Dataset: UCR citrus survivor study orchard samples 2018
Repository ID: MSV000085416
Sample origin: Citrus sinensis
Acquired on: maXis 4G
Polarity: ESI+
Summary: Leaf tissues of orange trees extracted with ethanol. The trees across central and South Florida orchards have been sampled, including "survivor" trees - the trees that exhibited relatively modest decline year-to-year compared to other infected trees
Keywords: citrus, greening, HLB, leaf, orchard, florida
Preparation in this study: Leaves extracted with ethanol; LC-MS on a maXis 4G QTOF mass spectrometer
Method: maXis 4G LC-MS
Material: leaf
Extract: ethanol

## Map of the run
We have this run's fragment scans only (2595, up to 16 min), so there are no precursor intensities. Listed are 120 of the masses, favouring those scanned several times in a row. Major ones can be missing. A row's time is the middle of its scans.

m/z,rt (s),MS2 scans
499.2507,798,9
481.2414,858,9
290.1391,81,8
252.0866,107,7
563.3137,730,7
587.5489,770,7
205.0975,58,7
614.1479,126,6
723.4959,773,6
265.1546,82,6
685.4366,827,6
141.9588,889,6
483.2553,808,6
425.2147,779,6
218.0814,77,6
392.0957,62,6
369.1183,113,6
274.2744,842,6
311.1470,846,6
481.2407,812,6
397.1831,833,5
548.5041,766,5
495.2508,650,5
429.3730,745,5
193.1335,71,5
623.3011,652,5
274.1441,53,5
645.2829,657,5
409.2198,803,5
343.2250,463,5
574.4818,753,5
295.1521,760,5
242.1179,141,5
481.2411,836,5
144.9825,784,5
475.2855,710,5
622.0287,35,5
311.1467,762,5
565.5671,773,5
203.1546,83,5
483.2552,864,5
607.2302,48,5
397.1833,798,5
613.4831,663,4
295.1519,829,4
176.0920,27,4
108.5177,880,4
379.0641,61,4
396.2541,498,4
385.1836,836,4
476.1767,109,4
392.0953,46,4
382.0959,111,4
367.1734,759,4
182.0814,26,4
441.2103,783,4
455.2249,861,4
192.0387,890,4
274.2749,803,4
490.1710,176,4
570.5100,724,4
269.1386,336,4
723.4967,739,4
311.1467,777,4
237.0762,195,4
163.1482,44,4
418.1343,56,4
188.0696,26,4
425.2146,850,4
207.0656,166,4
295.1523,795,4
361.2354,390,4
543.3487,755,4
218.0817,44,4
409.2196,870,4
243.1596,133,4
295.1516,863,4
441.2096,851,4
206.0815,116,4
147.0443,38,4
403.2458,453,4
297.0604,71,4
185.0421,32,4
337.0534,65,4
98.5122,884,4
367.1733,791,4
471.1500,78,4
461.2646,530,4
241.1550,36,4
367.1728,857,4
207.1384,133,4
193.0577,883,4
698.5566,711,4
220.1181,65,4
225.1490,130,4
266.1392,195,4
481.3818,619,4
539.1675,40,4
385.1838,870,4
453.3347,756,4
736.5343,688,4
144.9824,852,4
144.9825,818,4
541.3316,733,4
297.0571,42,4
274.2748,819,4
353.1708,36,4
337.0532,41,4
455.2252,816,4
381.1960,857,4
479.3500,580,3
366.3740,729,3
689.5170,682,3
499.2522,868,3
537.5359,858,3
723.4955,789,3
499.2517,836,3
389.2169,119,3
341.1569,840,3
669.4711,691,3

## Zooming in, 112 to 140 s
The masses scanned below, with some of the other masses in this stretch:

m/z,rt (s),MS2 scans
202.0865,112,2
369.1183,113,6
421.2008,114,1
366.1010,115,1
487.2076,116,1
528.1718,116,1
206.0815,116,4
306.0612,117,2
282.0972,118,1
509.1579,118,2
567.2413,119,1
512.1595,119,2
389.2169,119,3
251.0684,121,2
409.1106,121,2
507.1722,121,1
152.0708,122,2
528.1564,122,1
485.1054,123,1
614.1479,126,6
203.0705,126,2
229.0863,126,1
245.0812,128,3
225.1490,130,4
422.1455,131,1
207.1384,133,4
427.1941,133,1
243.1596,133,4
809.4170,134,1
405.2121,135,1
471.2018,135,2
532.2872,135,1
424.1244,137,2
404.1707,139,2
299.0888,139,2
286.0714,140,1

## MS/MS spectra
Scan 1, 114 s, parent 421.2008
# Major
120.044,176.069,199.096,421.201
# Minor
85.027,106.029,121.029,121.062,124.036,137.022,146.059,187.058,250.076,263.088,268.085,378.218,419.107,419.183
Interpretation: No annotation.

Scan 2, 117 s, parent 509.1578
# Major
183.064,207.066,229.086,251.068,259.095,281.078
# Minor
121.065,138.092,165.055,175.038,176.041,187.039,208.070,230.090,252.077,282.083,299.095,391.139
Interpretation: Low-mass fragments fit 138.092 C8H12NO+, 121.065 C8H9O+.

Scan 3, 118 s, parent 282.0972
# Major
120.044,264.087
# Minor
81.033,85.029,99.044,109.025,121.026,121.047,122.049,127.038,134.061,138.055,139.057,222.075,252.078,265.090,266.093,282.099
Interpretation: Ion formula C13H16NO6+; adduct and structure open. (p = 1.00).
Assigned peaks:
- 282.099: precursor
- 264.087: C13H14NO5+
- 138.055: C7H8NO2+
- 120.044: C7H6NO+

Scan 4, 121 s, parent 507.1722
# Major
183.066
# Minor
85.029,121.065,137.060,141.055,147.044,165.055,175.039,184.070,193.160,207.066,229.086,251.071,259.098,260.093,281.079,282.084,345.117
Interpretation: C21H31O14+; most likely C21H30O14 as [M+H]+. No structure assigned. (p = 0.98). Class: Organooxygen compounds.
Assigned peaks:
- 251.071: C16H11O3+
- 229.086: C14H13O3+
- 207.066: C11H11O4+
- 193.160: C13H21O+
- 183.066: C9H11O4+
- 175.039: C10H7O3+
- 165.055: C9H9O3+
- 147.044: C9H7O2+
- 85.029: C4H5O2+

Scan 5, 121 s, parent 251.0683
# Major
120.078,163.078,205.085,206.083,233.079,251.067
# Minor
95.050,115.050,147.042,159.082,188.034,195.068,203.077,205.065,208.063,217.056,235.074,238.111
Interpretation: Losses from the precursor: HNCO to 208.063. Low-mass fragments fit 115.050 C4H7N2O2+.

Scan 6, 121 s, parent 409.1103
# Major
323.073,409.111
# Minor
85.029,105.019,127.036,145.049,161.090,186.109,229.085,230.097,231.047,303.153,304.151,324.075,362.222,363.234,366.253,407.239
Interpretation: Low-mass fragments fit 105.019 C3H5O4+, 85.029 C4H5O2+.

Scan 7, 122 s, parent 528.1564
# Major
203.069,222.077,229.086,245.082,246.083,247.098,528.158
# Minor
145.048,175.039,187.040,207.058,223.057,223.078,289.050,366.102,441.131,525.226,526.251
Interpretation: Ion formula probably C23H30NO11S+. This scan alone may not settle the call.

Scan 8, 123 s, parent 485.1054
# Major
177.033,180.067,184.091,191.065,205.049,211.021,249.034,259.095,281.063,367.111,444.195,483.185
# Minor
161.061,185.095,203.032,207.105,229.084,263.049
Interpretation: Ion formula probably C22H22NaO11+. Another ion of the same compound would help confirm this.

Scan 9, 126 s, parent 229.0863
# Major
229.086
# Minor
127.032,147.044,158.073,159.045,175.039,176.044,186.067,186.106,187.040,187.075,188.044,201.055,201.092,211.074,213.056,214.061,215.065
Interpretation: Ion formula C14H13O3+; adduct and structure open. Possibly formed in the source.

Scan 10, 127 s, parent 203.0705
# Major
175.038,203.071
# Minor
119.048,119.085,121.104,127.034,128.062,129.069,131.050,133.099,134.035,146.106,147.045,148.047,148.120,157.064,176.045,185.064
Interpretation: Ion formula C12H11O3+; adduct and structure open. This scan alone may not settle the call.

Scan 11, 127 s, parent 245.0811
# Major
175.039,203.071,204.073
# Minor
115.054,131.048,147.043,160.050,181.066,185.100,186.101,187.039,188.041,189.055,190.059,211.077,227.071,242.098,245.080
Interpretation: Ion formula C14H13O4+; adduct and structure open. (p = 0.98). Class: Coumarins and derivatives. This scan alone may not settle the call.
Assigned peaks:
- 245.080: precursor
- 203.071: C12H11O3+
- 189.055: C11H9O3+
- 187.039: C11H7O3+
- 175.039: C10H7O3+
- 147.043: C9H7O2+
- 115.054: C9H7+

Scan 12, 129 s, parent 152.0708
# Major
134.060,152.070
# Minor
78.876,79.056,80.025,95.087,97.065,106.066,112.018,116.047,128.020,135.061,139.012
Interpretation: C8H10NO2+; most likely C8H9NO2 as [M+H]+. No structure assigned. (p = 0.99).
Assigned peaks:
- 152.070: precursor
- 134.060: C8H8NO+
- 106.066: C7H8N+
Ranked candidates for C8H9NO2 [M+H]+:
- N-Methylanthranilic Acid, CNc1ccccc1C(=O)O, p=0.40
- 1,3-dihydroindole-2,2-diol, OC1(O)Cc2ccccc2N1, p=0.05
- other, p=0.55

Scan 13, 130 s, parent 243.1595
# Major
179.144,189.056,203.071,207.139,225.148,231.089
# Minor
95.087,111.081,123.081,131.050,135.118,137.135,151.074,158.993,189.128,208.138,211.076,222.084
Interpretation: C13H23O4+; most likely C13H22O4 as [M+H]+. No structure assigned.

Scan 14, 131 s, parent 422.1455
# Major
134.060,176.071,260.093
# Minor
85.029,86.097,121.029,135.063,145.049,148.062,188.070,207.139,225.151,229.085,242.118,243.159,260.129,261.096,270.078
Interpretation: Ion formula probably C20H24NO9+. This scan alone may not settle the call. (p = 0.69).
Assigned peaks:
- 260.129: C15H18NO3+
- 260.093: C14H14NO4+
- 242.118: C15H16NO2+
- 225.151: C16H19N+•
- 207.139: C13H19O2+
- 188.070: C11H10NO2+
- 176.071: C10H10NO2+
- 134.060: C8H8NO+
- 86.097: C5H12N+
- 85.029: C4H5O2+

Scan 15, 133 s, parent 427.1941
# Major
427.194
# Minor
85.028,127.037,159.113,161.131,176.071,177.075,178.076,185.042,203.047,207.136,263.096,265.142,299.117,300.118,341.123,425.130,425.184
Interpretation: Ion formula probably C19H32NaO9+. Another ion of the same compound would help confirm this.

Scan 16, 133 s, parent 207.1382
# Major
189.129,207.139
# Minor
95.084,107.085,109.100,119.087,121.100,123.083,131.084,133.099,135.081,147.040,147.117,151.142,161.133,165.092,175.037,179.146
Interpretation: Ion formula C13H19O2+; adduct and structure open. This scan alone may not settle the call.

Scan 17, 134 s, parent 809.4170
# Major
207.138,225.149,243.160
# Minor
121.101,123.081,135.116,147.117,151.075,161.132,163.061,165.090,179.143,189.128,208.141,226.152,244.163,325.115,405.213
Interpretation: Ion formula probably C38H65O18+. (p = 0.51).
Assigned peaks:
- 243.160: C13H23O4+
- 225.149: C13H21O3+
- 207.138: C13H19O2+
- 189.128: C13H17O+
- 179.143: C12H19O+
- 123.081: C8H11O+

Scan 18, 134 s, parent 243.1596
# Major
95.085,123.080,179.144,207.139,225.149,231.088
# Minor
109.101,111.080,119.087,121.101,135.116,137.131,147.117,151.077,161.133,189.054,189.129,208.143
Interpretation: C13H23O4+; most likely C13H22O4 as [M+H]+. No structure assigned. (p = 0.78).
Assigned peaks:
- 225.149: C13H21O3+
- 207.139: C13H19O2+
- 189.129: C13H17O+
- 179.144: C12H19O+
- 161.133: C12H17+
- 147.117: C11H15+
- 135.116: C10H15+
- 123.080: C8H11O+
- 121.101: C9H13+
- 111.080: C7H11O+
- 109.101: C8H13+
- 95.085: C7H11+

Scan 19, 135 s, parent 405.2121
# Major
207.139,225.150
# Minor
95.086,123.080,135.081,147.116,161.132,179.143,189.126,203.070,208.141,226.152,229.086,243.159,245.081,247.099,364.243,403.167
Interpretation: C19H33O9+; most likely C19H32O9 as [M+H]+. No structure assigned. (p = 0.94).
Assigned peaks:
- 243.159: C13H23O4+
- 225.150: C13H21O3+
- 207.139: C13H19O2+
- 203.070: C12H11O3+
- 179.143: C12H19O+
- 161.132: C12H17+
- 123.080: C8H11O+

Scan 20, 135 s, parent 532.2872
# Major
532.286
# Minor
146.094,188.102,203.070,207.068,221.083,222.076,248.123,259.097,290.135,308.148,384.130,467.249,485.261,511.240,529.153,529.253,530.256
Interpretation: Not annotated.

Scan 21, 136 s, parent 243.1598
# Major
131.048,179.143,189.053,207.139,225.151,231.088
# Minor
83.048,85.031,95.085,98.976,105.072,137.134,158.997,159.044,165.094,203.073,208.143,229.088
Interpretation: Ion formula probably C13H23O4+.

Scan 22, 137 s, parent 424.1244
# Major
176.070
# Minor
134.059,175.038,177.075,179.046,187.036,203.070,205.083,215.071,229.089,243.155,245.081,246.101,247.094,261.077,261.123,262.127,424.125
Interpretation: C19H22NO10+; most likely C19H21NO10 as [M+H]+. No structure assigned. (p = 0.88).
Assigned peaks:
- 424.125: precursor
- 203.070: C12H11O3+
- 176.070: C10H10NO2+
Ranked candidates for C19H21NO10 [M+H]+:
- Cn1c(=O)cc(OC2OC(COC(=O)CC(=O)O)C(O)C(O)C2O)c2ccccc21 (in silico), p=0.16
- other, p=0.84

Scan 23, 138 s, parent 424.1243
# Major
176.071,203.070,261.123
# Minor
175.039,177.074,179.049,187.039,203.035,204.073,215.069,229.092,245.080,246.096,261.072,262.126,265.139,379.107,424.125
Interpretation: C19H22NO10+; most likely C19H21NO10 as [M+H]+. No structure assigned. (p = 0.87).
Assigned peaks:
- 424.125: precursor
- 203.070: C12H11O3+
- 187.039: C11H7O3+
- 179.049: C13H7O+
- 176.071: C10H10NO2+
- 175.039: C10H7O3+
Ranked candidates for C19H21NO10 [M+H]+:
- Cn1c(=O)cc(OC2OC(COC(=O)CC(=O)O)C(O)C(O)C2O)c2ccccc21 (in silico), p=0.16
- other, p=0.84

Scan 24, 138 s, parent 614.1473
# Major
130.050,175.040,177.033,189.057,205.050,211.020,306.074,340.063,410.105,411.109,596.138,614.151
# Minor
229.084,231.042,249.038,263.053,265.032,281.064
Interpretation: Ion formula probably C25H32N3O11S2+. (p = 0.68).
Assigned peaks:
- 614.151: precursor
- 596.138: C25H30N3O10S2+
- 249.038: C16H9OS+
- 229.084: C12H11N3O2+•
- 205.050: C11H9O4+
- 175.040: C10H7O3+
- 130.050: C5H8NO3+

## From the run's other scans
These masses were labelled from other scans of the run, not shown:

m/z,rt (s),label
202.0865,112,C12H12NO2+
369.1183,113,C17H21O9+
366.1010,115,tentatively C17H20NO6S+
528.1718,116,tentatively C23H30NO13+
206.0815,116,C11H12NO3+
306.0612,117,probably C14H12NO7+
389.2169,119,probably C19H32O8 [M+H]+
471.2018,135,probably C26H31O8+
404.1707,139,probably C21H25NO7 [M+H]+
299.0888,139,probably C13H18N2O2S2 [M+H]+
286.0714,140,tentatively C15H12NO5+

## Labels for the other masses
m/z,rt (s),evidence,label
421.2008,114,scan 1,unlabelled
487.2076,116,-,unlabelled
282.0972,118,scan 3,C13H16NO6+
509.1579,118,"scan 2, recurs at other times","unlabelled (perhaps background, or a peak's tail)"
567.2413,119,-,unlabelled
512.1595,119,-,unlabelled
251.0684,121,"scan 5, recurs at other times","unlabelled (perhaps background, or a peak's tail)"
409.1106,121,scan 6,unlabelled
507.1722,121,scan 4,probably C21H30O14 [M+H]+
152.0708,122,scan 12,probably C8H9NO2 [M+H]+
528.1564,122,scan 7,tentatively C23H30NO11S+
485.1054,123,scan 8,tentatively C22H22NaO11+
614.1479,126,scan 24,tentatively C25H32N3O11S2+
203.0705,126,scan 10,probably C12H11O3+
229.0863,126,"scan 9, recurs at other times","probably C14H13O3+ (perhaps background, or a peak's tail)"
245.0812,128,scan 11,probably C14H13O4+
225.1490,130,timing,probably [M+H-H2O]+ of the molecule that gives 243.1596 (C13H22O4)
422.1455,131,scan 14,tentatively C20H24NO9+
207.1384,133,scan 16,probably C13H19O2+
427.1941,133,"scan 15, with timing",probably [M+Na]+ of the molecule that gives 405.2121 (C19H32O9)
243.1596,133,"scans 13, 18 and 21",probably C13H22O4 [M+H]+
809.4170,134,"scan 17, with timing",probably [2M+H]+ of the molecule that gives 405.2121 (C19H32O9)
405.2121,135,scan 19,probably C19H32O9 [M+H]+
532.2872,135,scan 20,unlabelled
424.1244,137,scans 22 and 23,probably C19H21NO10 [M+H]+

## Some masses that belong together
- At 133 s, 2 masses probably come from one molecule, C13H22O4: 243.1596 [M+H]+ and 225.1490 [M+H-H2O]+.
- At 135 s, 3 masses probably come from one molecule, C19H32O9: 405.2121 [M+H]+, 427.1941 [M+Na]+ and 809.4170 [2M+H]+.